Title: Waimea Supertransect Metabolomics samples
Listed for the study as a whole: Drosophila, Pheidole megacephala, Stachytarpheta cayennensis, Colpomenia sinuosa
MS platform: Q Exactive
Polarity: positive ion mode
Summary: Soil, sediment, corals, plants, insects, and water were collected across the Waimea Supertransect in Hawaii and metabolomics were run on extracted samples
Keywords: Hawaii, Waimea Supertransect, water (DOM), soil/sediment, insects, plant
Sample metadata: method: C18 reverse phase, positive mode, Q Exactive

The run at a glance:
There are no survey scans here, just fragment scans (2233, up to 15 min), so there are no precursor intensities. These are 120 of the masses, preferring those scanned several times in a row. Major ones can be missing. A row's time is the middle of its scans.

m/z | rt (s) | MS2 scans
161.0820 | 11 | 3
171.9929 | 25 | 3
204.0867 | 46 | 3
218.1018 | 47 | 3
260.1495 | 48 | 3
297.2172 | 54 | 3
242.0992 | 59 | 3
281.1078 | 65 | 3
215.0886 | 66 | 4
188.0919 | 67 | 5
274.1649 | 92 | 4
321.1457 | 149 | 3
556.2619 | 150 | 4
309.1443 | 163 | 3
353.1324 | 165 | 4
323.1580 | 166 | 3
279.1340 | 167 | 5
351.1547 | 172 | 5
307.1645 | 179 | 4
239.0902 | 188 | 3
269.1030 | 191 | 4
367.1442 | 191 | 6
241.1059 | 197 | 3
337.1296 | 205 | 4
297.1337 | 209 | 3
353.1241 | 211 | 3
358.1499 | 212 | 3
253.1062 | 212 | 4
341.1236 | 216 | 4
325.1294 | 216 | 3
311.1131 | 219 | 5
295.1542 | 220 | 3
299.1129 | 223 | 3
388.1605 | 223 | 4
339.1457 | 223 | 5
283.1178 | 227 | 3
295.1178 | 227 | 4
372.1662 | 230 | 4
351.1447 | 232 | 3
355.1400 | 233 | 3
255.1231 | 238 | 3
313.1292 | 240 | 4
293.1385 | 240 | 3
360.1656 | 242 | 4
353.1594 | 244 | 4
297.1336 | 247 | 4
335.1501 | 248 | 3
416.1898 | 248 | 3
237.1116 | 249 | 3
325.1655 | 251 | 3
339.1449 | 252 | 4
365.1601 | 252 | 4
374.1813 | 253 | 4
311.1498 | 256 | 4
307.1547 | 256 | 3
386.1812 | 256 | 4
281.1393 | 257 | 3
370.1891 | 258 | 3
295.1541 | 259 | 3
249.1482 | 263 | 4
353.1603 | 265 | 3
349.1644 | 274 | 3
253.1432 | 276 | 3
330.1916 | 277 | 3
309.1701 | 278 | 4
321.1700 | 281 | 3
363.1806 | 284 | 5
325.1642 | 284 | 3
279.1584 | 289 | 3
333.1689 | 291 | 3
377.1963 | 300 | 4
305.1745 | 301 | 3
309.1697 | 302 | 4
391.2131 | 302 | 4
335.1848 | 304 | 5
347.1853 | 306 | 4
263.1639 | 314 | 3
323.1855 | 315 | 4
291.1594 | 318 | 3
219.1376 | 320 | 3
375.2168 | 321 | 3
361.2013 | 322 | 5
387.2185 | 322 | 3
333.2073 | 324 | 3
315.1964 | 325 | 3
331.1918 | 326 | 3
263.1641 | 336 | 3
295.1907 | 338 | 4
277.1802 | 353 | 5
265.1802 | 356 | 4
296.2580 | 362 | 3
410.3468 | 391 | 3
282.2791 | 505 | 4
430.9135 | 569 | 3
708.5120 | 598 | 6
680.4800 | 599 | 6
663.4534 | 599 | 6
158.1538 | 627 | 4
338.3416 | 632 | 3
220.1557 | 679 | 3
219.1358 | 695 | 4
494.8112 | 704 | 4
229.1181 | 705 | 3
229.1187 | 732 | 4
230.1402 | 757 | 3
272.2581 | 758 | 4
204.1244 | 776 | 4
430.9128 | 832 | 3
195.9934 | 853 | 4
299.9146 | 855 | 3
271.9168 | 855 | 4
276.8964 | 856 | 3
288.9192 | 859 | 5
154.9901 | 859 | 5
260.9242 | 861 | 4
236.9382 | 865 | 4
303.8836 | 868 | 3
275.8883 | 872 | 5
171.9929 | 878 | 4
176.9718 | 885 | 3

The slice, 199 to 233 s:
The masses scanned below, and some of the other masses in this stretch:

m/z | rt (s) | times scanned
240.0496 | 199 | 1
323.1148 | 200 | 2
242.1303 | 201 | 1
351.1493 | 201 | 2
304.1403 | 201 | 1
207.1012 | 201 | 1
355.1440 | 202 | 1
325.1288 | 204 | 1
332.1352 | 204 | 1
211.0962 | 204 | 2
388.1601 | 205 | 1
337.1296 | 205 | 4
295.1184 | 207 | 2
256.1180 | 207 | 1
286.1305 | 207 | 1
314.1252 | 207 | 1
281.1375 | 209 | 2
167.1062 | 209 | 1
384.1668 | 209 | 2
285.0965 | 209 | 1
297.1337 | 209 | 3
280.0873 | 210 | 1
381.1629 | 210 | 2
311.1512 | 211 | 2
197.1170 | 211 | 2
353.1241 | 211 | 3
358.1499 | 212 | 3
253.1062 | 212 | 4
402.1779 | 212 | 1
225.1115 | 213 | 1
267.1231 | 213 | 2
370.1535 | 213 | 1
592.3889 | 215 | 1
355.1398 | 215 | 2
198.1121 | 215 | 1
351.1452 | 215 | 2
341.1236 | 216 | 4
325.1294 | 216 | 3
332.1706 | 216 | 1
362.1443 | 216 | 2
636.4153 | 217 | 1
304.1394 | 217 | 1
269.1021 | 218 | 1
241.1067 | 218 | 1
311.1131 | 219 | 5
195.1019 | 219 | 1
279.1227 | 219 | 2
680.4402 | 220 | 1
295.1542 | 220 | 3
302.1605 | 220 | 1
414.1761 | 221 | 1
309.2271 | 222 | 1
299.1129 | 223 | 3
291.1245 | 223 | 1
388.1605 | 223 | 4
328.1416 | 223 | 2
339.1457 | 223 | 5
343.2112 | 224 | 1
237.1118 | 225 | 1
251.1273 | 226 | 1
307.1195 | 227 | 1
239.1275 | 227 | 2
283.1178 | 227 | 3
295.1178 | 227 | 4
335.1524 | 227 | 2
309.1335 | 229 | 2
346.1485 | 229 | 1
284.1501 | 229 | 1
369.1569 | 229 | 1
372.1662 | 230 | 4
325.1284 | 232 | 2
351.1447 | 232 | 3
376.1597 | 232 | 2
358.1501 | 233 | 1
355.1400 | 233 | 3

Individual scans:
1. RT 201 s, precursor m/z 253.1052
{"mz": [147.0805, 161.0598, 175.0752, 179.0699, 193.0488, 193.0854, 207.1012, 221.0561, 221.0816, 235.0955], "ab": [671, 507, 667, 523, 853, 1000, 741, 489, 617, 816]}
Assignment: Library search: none. Formula candidates: C7H18N4O4P+ 0.46. Losses from the precursor: H2O to 235.0955, CH2O2 to 207.1012, C2H4O2 to 193.0854.

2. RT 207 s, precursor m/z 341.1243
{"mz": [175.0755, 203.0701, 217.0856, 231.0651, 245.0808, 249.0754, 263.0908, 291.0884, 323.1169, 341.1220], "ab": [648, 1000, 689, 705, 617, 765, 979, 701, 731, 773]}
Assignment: Best ion formula, uncertain: C16H21O8+. This spectrum alone may not be enough to confirm it.
Assigned peaks: 341.1220 = C16H21O8+ precursor | 291.0884 = C15H15O6+ | 263.0908 = C14H15O5+ (C2H6O3 lost) | 249.0754 = C13H13O5+ (C3H8O3 lost) | 245.0808 = C14H13O4+ | 231.0651 = C13H11O4+ | 217.0856 = C13H13O3+ | 203.0701 = C12H11O3+ | 175.0755 = C11H11O2+

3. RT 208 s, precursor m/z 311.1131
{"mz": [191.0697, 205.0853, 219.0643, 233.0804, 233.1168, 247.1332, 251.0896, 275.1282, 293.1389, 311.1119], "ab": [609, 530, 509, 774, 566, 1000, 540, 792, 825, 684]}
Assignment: The ion is C15H19O7+. Another ion of the same compound would help confirm this.
Assigned peaks: 311.1119 = C15H19O7+ precursor | 233.1168 = C14H17O3+ (CH2O4 lost) | 233.0804 = C13H13O4+ (C2H6O3 lost) | 191.0697 = C11H11O3+

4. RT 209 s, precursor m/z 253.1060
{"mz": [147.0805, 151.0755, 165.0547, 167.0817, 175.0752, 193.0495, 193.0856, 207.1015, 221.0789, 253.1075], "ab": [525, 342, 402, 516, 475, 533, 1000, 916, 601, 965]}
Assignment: The ion is C13H17O5+.
Assigned peaks: 253.1075 = C13H17O5+ precursor | 207.1015 = C12H15O3+ (CH2O2 lost) | 193.0856 = C11H13O3+ (C2H4O2 lost) | 193.0495 = C10H9O4+ (C3H8O lost) | 175.0752 = C11H11O2+ (C2H6O3 lost) | 165.0547 = C9H9O3+ (C4H8O2 lost) | 151.0755 = C9H11O2+ | 147.0805 = C10H11O+

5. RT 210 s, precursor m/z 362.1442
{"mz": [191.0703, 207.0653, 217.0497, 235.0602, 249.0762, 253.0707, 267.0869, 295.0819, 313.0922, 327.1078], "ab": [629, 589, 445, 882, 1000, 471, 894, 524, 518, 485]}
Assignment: C15H24NO9+; most likely C15H20O9 as [M+NH4]+. No structure assigned.
Assigned peaks: 327.1078 = C15H19O8+ (H2O + NH3 lost) | 313.0922 = C14H17O8+ | 295.0819 = C14H15O7+ | 267.0869 = C13H15O6+ | 253.0707 = C12H13O6+ | 249.0762 = C13H13O5+ | 235.0602 = C12H11O5+ | 217.0497 = C12H9O4+ | 191.0703 = C11H11O3+

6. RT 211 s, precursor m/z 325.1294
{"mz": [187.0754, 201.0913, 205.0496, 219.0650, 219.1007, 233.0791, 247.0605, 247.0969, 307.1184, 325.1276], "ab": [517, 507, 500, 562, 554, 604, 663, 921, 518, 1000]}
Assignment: Reads as metal adduct ion.

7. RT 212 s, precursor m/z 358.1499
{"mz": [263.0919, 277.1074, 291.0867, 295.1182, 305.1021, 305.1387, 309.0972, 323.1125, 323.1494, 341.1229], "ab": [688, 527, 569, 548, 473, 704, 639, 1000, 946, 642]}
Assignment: The ion is C16H24NO8+.
Assigned peaks: 341.1229 = C16H21O8+ (NH3 lost) | 323.1125 = C16H19O7+ (H2O + NH3 lost) | 309.0972 = C15H17O7+ | 305.1021 = C16H17O6+ (2 H2O + NH3 lost) | 295.1182 = C15H19O6+ (CH5NO2 lost) | 291.0867 = C15H15O6+ | 277.1074 = C15H17O5+ | 263.0919 = C14H15O5+

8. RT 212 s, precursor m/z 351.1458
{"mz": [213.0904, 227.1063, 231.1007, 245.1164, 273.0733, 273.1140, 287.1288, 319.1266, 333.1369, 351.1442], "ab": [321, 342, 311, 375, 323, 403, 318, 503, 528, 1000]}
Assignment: The ion is C18H23O7+. A better scan would help confirm this.

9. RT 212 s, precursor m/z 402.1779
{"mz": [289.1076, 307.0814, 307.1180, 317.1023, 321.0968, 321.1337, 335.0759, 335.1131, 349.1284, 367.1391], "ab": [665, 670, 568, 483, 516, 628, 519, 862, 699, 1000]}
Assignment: C18H28NO9+; most likely C18H24O9 as [M+NH4]+. No structure assigned. A better scan would help confirm this.
Assigned peaks: 367.1391 = C18H23O8+ (H2O + NH3 lost) | 349.1284 = C18H21O7+ (2 H2O + NH3 lost) | 335.1131 = C17H19O7+ | 321.1337 = C17H21O6+ | 321.0968 = C16H17O7+ | 317.1023 = C17H17O6+ | 307.1180 = C16H19O6+ | 307.0814 = C15H15O7+ | 289.1076 = C16H17O5+

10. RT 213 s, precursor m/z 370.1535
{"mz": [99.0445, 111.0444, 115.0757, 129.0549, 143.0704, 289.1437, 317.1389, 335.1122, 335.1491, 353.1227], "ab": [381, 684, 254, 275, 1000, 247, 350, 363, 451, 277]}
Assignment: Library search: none. No formula scored well.

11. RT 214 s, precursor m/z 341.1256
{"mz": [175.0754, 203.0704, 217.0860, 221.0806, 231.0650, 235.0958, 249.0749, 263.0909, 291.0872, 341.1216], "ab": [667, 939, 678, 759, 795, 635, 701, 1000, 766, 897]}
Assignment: C16H21O8+; most likely C16H20O8 as [M+H]+. No structure assigned.
Assigned peaks: 341.1216 = C16H21O8+ precursor | 291.0872 = C15H15O6+ | 263.0909 = C14H15O5+ (C2H6O3 lost) | 235.0958 = C13H15O4+ | 231.0650 = C13H11O4+ | 221.0806 = C12H13O4+ | 217.0860 = C13H13O3+ | 203.0704 = C12H11O3+ | 175.0754 = C11H11O2+

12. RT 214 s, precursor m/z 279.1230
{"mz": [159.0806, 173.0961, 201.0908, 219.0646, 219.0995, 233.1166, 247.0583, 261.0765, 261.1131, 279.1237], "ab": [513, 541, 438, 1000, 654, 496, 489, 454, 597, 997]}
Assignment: The ion is C15H19O5+.
Assigned peaks: 279.1237 = C15H19O5+ precursor | 261.1131 = C15H17O4+ (H2O lost) | 233.1166 = C14H17O3+ (CH2O2 lost) | 219.0646 = C12H11O4+ (C3H8O lost) | 201.0908 = C13H13O2+ (C2H6O3 lost) | 173.0961 = C12H13O+ | 159.0806 = C11H11O+

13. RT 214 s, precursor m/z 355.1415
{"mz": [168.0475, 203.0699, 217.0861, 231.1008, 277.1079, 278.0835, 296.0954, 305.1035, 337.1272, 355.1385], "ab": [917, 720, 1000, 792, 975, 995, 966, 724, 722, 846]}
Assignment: C17H23O8+; most likely C17H22O8 as [M+H]+. No structure assigned.
Assigned peaks: 355.1385 = C17H23O8+ precursor | 305.1035 = C16H17O6+ | 277.1079 = C15H17O5+ (C2H6O3 lost) | 217.0861 = C13H13O3+ | 203.0699 = C12H11O3+

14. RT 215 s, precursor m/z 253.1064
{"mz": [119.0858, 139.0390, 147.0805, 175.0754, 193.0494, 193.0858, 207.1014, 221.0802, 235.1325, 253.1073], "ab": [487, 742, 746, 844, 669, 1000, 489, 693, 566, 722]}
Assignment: The ion is C13H17O5+.
Assigned peaks: 253.1073 = C13H17O5+ precursor | 221.0802 = C12H13O4+ (CH4O lost) | 207.1014 = C12H15O3+ (CH2O2 lost) | 193.0858 = C11H13O3+ (C2H4O2 lost) | 193.0494 = C10H9O4+ (C3H8O lost) | 175.0754 = C11H11O2+ (C2H6O3 lost) | 147.0805 = C10H11O+ | 139.0390 = C7H7O3+ | 119.0858 = C9H11+

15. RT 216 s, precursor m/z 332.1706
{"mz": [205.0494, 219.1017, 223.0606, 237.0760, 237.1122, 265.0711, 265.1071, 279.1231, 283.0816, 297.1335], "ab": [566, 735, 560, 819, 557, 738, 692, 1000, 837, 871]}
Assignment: C15H26NO7+; most likely C15H22O7 as [M+NH4]+. No structure assigned.
Assigned peaks: 297.1335 = C15H21O6+ (H2O + NH3 lost) | 279.1231 = C15H19O5+ (2 H2O + NH3 lost) | 265.1071 = C14H17O5+ | 237.1122 = C13H17O4+ | 237.0760 = C12H13O5+ | 219.1017 = C13H15O3+
Chance of each structure for C15H22O7 [M+NH4]+: COC(=O)C(C)C1CCC(=O)C2CCC3(C)OOC21C(O)O3: 18% | not listed: 82%

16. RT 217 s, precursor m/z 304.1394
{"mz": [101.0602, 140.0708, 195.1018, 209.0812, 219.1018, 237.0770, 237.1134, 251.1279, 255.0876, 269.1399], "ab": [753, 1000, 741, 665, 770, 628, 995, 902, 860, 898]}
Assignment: Best ion formula, uncertain: C13H22NO7+.
Assigned peaks: 255.0876 = C12H15O6+ | 237.0770 = C12H13O5+ | 209.0812 = C11H13O4+ | 195.1018 = C11H15O3+ | 101.0602 = C5H9O2+

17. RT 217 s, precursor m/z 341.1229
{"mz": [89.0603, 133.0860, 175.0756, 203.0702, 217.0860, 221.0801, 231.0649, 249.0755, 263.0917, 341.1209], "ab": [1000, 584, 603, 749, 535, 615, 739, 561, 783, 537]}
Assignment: Best ion formula, uncertain: C16H21O8+.
Assigned peaks: 341.1209 = C16H21O8+ precursor | 263.0917 = C14H15O5+ (C2H6O3 lost) | 249.0755 = C13H13O5+ (C3H8O3 lost) | 231.0649 = C13H11O4+ | 217.0860 = C13H13O3+ | 203.0702 = C12H11O3+ | 175.0756 = C11H11O2+ | 133.0860 = C6H13O3+ | 89.0603 = C4H9O2+

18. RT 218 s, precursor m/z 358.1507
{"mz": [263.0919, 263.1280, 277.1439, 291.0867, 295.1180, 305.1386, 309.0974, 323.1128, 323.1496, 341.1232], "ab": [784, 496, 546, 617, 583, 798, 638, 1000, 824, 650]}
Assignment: Elutes with scan 11, and the two masses fit one molecule, C16H20O8, as [M+H]+ there and [M+NH4]+ here. The ion is then C16H24NO8+.
Assigned peaks: 341.1232 = C16H21O8+ (NH3 lost) | 323.1128 = C16H19O7+ (H2O + NH3 lost) | 309.0974 = C15H17O7+ | 295.1180 = C15H19O6+ (CH5NO2 lost) | 291.0867 = C15H15O6+ | 263.1280 = C15H19O4+ (CH5NO4 lost) | 263.0919 = C14H15O5+

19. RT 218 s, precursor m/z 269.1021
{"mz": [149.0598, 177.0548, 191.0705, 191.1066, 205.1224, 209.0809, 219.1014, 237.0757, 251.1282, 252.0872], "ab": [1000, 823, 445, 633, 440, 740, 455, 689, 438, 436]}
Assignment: The ion is C13H17O6+.
Assigned peaks: 237.0757 = C12H13O5+ (CH4O lost) | 209.0809 = C11H13O4+ (C2H4O2 lost) | 191.1066 = C12H15O2+ (CH2O4 lost) | 191.0705 = C11H11O3+ (C2H6O3 lost) | 177.0548 = C10H9O3+ (C3H8O3 lost) | 149.0598 = C9H9O2+

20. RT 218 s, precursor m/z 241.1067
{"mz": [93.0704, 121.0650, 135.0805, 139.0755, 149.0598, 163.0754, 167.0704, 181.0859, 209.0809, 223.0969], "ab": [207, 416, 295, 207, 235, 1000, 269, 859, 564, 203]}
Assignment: The ion is C12H17O5+.
Assigned peaks: 223.0969 = C12H15O4+ (H2O lost) | 209.0809 = C11H13O4+ (CH4O lost) | 181.0859 = C10H13O3+ (C2H4O2 lost) | 167.0704 = C9H11O3+ (C3H6O2 lost) | 163.0754 = C10H11O2+ (C2H6O3 lost) | 149.0598 = C9H9O2+ (C3H8O3 lost) | 139.0755 = C8H11O2+ | 135.0805 = C9H11O+ | 121.0650 = C8H9O+ | 93.0704 = C7H9+

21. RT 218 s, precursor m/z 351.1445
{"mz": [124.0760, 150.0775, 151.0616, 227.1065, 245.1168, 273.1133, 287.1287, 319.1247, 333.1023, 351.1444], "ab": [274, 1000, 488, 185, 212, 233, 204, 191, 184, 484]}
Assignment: The ion is C18H23O7+. A better scan would help confirm this.

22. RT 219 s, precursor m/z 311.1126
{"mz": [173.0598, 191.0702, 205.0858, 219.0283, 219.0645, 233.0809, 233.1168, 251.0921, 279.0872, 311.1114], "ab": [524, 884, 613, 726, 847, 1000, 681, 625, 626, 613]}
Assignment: Best ion formula, uncertain: C15H19O7+. Another ion of the same compound would help confirm this.
Assigned peaks: 311.1114 = C15H19O7+ precursor | 279.0872 = C14H15O6+ (CH4O lost) | 251.0921 = C13H15O5+ (C2H4O2 lost) | 233.1168 = C14H17O3+ (CH2O4 lost) | 233.0809 = C13H13O4+ (C2H6O3 lost) | 205.0858 = C12H13O3+ | 191.0702 = C11H11O3+ | 173.0598 = C11H9O2+

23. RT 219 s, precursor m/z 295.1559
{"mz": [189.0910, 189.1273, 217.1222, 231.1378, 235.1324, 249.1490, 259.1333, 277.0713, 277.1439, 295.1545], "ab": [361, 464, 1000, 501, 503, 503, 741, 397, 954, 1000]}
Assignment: The ion is C16H23O5+.
Assigned peaks: 295.1545 = C16H23O5+ precursor | 277.1439 = C16H21O4+ (H2O lost) | 259.1333 = C16H19O3+ (2 H2O lost) | 249.1490 = C15H21O3+ (CH2O2 lost) | 235.1324 = C14H19O3+ (C2H4O2 lost) | 231.1378 = C15H19O2+ (CH2O2 + H2O lost) | 217.1222 = C14H17O2+ (C2H6O3 lost) | 189.1273 = C13H17O+ | 189.0910 = C12H13O2+

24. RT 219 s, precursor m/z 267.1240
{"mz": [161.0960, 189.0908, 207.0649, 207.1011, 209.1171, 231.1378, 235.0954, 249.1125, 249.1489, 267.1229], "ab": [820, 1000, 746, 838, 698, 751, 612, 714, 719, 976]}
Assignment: Best ion formula, uncertain: C14H19O5+.
Assigned peaks: 267.1229 = C14H19O5+ precursor | 249.1125 = C14H17O4+ (H2O lost) | 209.1171 = C12H17O3+ (C2H2O2 lost) | 207.1011 = C12H15O3+ (C2H4O2 lost) | 207.0649 = C11H11O4+ (C3H8O lost) | 189.0908 = C12H13O2+ (C2H6O3 lost) | 161.0960 = C11H13O+

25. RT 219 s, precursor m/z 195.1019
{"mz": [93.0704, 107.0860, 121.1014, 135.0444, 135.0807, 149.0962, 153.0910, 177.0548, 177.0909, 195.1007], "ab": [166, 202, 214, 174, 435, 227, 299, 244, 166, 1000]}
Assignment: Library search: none. No formula scored well. Losses from the precursor: C2H2O to 153.0910, CH2O2 to 149.0962, C2H4O2 to 135.0807, C2H2O3 to 121.1014. Low-mass fragments fit 121.1014 C9H13+, 107.0860 C8H11+, 93.0704 C7H9+.

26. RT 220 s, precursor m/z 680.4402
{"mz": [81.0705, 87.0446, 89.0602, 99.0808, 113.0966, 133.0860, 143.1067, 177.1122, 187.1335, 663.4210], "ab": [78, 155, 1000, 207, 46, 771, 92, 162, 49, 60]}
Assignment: C30H66NO15+; most likely C30H62O15 as [M+NH4]+. No structure assigned. Class: Organooxygen compounds.
Assigned peaks: 663.4210 = C30H63O15+ (NH3 lost) | 187.1335 = C10H19O3+ | 177.1122 = C8H17O4+ | 143.1067 = C8H15O2+ | 133.0860 = C6H13O3+ | 113.0966 = C7H13O+ | 99.0808 = C6H11O+ | 89.0602 = C4H9O2+ | 87.0446 = C4H7O2+ | 81.0705 = C6H9+
Chance of each structure for C30H62O15 [M+NH4]+: CCC(COCCOCCOCCOCCO)(COCCOCCOCCOCCO)COCCOCCOCCOCCO (in silico): 10% | OCCOCCOCCOCCOCCOCCOCCCCOCCOCCOCCOCCOCCOCCOCCO: 4% | not listed: 86%

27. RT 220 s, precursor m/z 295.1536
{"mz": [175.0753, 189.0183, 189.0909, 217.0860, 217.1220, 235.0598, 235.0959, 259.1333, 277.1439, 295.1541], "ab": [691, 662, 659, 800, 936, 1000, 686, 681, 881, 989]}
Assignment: C16H23O5+; most likely C16H22O5 as [M+H]+. No structure assigned.
Assigned peaks: 295.1541 = C16H23O5+ precursor | 277.1439 = C16H21O4+ (H2O lost) | 259.1333 = C16H19O3+ (2 H2O lost) | 235.0959 = C13H15O4+ (C3H8O lost) | 217.1220 = C14H17O2+ (C2H6O3 lost) | 217.0860 = C13H13O3+ | 189.0909 = C12H13O2+ | 175.0753 = C11H11O2+

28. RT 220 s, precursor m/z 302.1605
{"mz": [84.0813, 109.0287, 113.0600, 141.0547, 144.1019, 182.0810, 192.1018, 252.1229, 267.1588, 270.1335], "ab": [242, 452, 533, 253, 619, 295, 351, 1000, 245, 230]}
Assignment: Best ion formula, uncertain: C14H24NO6+. A better scan would help confirm this.
Assigned peaks: 270.1335 = C13H20NO5+ (CH4O lost) | 252.1229 = C13H18NO4+ | 192.1018 = C11H14NO2+ | 182.0810 = C9H12NO3+ | 141.0547 = C7H9O3+ | 113.0600 = C6H9O2+ | 109.0287 = C6H5O2+

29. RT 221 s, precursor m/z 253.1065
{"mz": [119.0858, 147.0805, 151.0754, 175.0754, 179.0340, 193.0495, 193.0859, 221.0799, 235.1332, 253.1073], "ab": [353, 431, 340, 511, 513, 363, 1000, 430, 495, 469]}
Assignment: The ion is C13H17O5+.
Assigned peaks: 253.1073 = C13H17O5+ precursor | 193.0859 = C11H13O3+ (C2H4O2 lost) | 193.0495 = C10H9O4+ (C3H8O lost) | 179.0340 = C9H7O4+ (C4H10O lost) | 175.0754 = C11H11O2+ (C2H6O3 lost) | 151.0754 = C9H11O2+ | 147.0805 = C10H11O+ | 119.0858 = C9H11+

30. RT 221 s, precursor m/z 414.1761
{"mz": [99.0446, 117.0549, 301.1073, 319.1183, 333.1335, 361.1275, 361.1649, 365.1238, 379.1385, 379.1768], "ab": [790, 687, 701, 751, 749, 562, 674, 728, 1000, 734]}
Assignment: The ion is C19H28NO9+.
Assigned peaks: 379.1385 = C19H23O8+ (H2O + NH3 lost) | 365.1238 = C18H21O8+ | 361.1275 = C19H21O7+ (2 H2O + NH3 lost) | 333.1335 = C18H21O6+ | 319.1183 = C17H19O6+ | 301.1073 = C17H17O5+ | 117.0549 = C5H9O3+ | 99.0446 = C5H7O2+

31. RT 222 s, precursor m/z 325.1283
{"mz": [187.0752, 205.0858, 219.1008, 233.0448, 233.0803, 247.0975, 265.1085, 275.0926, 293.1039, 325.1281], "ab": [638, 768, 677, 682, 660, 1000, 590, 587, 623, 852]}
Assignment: Best ion formula, uncertain: C16H21O7+. A better scan would help confirm this.
Assigned peaks: 325.1281 = C16H21O7+ precursor | 293.1039 = C15H17O6+ (CH4O lost) | 275.0926 = C15H15O5+ | 265.1085 = C14H17O5+ (C2H4O2 lost) | 247.0975 = C14H15O4+ (C2H6O3 lost) | 233.0803 = C13H13O4+ (C3H8O3 lost) | 205.0858 = C12H13O3+ | 187.0752 = C12H11O2+

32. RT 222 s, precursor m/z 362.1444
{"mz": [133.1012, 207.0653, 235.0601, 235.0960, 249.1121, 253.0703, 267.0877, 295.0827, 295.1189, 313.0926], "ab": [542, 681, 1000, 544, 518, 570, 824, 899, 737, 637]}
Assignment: C15H24NO9+; most likely C15H20O9 as [M+NH4]+. No structure assigned.
Assigned peaks: 313.0926 = C14H17O8+ | 295.0827 = C14H15O7+ | 267.0877 = C13H15O6+ | 253.0703 = C12H13O6+ | 249.1121 = C14H17O4+ | 235.0960 = C13H15O4+ | 235.0601 = C12H11O5+ | 133.1012 = C10H13+

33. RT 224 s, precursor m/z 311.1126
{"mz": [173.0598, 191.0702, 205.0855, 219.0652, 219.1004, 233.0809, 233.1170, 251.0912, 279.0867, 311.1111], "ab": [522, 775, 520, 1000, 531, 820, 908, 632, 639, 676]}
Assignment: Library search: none. Formula candidates: C15H19O7+ 0.90. Top candidate: [M+H]+ of C15H18O7. If C15H19O7+: peaks explained: 279.0867 C14H15O6+, 251.0912 C13H15O5+, 233.1170 C14H17O3+, 233.0809 C13H13O4+, 219.0652 C12H11O4+, 205.0855 C12H13O3+, 191.0702 C11H11O3+, 173.0598 C11H9O2+. Losses from the precursor: CH4O to 279.0867, C2H4O2 to 251.0912.

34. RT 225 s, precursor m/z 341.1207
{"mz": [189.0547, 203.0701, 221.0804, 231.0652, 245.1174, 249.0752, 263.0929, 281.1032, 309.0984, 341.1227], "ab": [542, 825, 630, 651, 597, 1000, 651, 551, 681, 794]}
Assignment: C16H21O8+; most likely C16H20O8 as [M+H]+. No structure assigned.
Assigned peaks: 341.1227 = C16H21O8+ precursor | 309.0984 = C15H17O7+ (CH4O lost) | 281.1032 = C14H17O6+ (C2H4O2 lost) | 263.0929 = C14H15O5+ (C2H6O3 lost) | 249.0752 = C13H13O5+ (C3H8O3 lost) | 245.1174 = C15H17O3+ (CH4O5 lost) | 231.0652 = C13H11O4+ | 221.0804 = C12H13O4+ | 203.0701 = C12H11O3+ | 189.0547 = C11H9O3+

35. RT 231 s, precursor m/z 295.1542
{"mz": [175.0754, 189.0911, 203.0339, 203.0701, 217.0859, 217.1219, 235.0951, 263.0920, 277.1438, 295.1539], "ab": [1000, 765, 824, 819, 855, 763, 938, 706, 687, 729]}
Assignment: The ion is C16H23O5+. A better scan would help confirm this.
Assigned peaks: 295.1539 = C16H23O5+ precursor | 277.1438 = C16H21O4+ (H2O lost) | 217.1219 = C14H17O2+ (C2H6O3 lost) | 217.0859 = C13H13O3+ | 189.0911 = C12H13O2+ | 175.0754 = C11H11O2+

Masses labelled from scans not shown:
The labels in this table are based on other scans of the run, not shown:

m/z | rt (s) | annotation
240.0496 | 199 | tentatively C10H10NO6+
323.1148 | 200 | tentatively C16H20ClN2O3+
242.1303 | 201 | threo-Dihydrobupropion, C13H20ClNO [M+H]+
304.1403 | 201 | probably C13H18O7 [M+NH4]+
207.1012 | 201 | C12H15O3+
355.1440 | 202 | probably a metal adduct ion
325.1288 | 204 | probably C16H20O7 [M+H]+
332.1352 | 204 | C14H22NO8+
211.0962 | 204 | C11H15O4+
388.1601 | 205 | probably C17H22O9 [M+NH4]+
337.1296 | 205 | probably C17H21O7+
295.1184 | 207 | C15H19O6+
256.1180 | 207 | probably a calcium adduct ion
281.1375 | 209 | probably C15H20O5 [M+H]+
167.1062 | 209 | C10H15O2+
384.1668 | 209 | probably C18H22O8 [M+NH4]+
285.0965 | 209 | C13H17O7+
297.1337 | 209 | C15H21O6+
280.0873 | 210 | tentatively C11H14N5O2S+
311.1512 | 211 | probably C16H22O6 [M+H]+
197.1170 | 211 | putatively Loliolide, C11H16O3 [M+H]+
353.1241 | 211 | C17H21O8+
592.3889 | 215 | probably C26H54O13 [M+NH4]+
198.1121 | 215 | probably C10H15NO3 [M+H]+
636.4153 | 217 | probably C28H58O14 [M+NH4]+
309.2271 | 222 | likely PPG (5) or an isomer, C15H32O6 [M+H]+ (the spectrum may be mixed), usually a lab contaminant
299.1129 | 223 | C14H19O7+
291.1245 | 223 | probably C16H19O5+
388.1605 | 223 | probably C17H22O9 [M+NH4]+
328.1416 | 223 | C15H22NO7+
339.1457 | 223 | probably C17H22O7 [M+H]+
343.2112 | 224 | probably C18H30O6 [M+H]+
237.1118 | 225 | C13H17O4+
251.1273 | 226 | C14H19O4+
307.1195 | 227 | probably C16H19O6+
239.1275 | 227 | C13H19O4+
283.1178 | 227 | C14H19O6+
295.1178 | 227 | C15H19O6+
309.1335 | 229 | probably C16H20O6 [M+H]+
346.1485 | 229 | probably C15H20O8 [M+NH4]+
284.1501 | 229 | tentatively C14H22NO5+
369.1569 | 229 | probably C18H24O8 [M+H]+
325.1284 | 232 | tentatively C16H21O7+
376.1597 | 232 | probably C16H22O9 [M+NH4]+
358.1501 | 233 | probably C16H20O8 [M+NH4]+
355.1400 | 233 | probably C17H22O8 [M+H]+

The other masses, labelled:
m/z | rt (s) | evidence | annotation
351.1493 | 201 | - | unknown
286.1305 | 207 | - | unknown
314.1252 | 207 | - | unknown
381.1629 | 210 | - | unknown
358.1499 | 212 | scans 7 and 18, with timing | probably [M+NH4]+ of the molecule that gives 341.1236 (C16H20O8)
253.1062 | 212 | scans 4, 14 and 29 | C13H17O5+
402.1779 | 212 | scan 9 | probably C18H24O9 [M+NH4]+
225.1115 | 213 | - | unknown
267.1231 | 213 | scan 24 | tentatively C14H19O5+
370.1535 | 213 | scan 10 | unknown
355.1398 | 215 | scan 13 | probably C17H22O8 [M+H]+
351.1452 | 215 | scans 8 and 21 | probably C18H23O7+
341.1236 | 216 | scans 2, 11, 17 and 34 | probably C16H20O8 [M+H]+
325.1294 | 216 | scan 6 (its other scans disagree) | probably a metal adduct ion
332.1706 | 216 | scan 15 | probably C15H22O7 [M+NH4]+
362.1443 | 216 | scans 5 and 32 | probably C15H20O9 [M+NH4]+
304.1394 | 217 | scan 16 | tentatively C13H22NO7+
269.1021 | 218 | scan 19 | C13H17O6+
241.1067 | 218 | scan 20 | C12H17O5+
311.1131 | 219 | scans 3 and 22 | probably C15H19O7+
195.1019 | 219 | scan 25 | unknown
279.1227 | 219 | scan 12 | C15H19O5+
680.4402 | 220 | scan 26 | probably C30H62O15 [M+NH4]+
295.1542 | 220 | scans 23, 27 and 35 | probably C16H22O5 [M+H]+
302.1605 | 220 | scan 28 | tentatively C14H24NO6+
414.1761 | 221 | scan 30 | C19H28NO9+
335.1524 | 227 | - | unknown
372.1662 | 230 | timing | probably [M+NH4]+ of the molecule that gives 355.1400 (C17H22O8)
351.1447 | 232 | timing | probably [M+H-H2O]+ of the molecule that gives 369.1569 (C18H24O8)

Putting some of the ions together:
- At 216 s, 2 masses probably come from one molecule, C16H20O8: 341.1236 [M+H]+ and 358.1499 [M+NH4]+.
- At 229 s, 2 masses probably come from one molecule, C18H24O8: 369.1569 [M+H]+ and 351.1447 [M+H-H2O]+.
- At 233 s, 2 masses probably come from one molecule, C17H22O8: 355.1400 [M+H]+ and 372.1662 [M+NH4]+.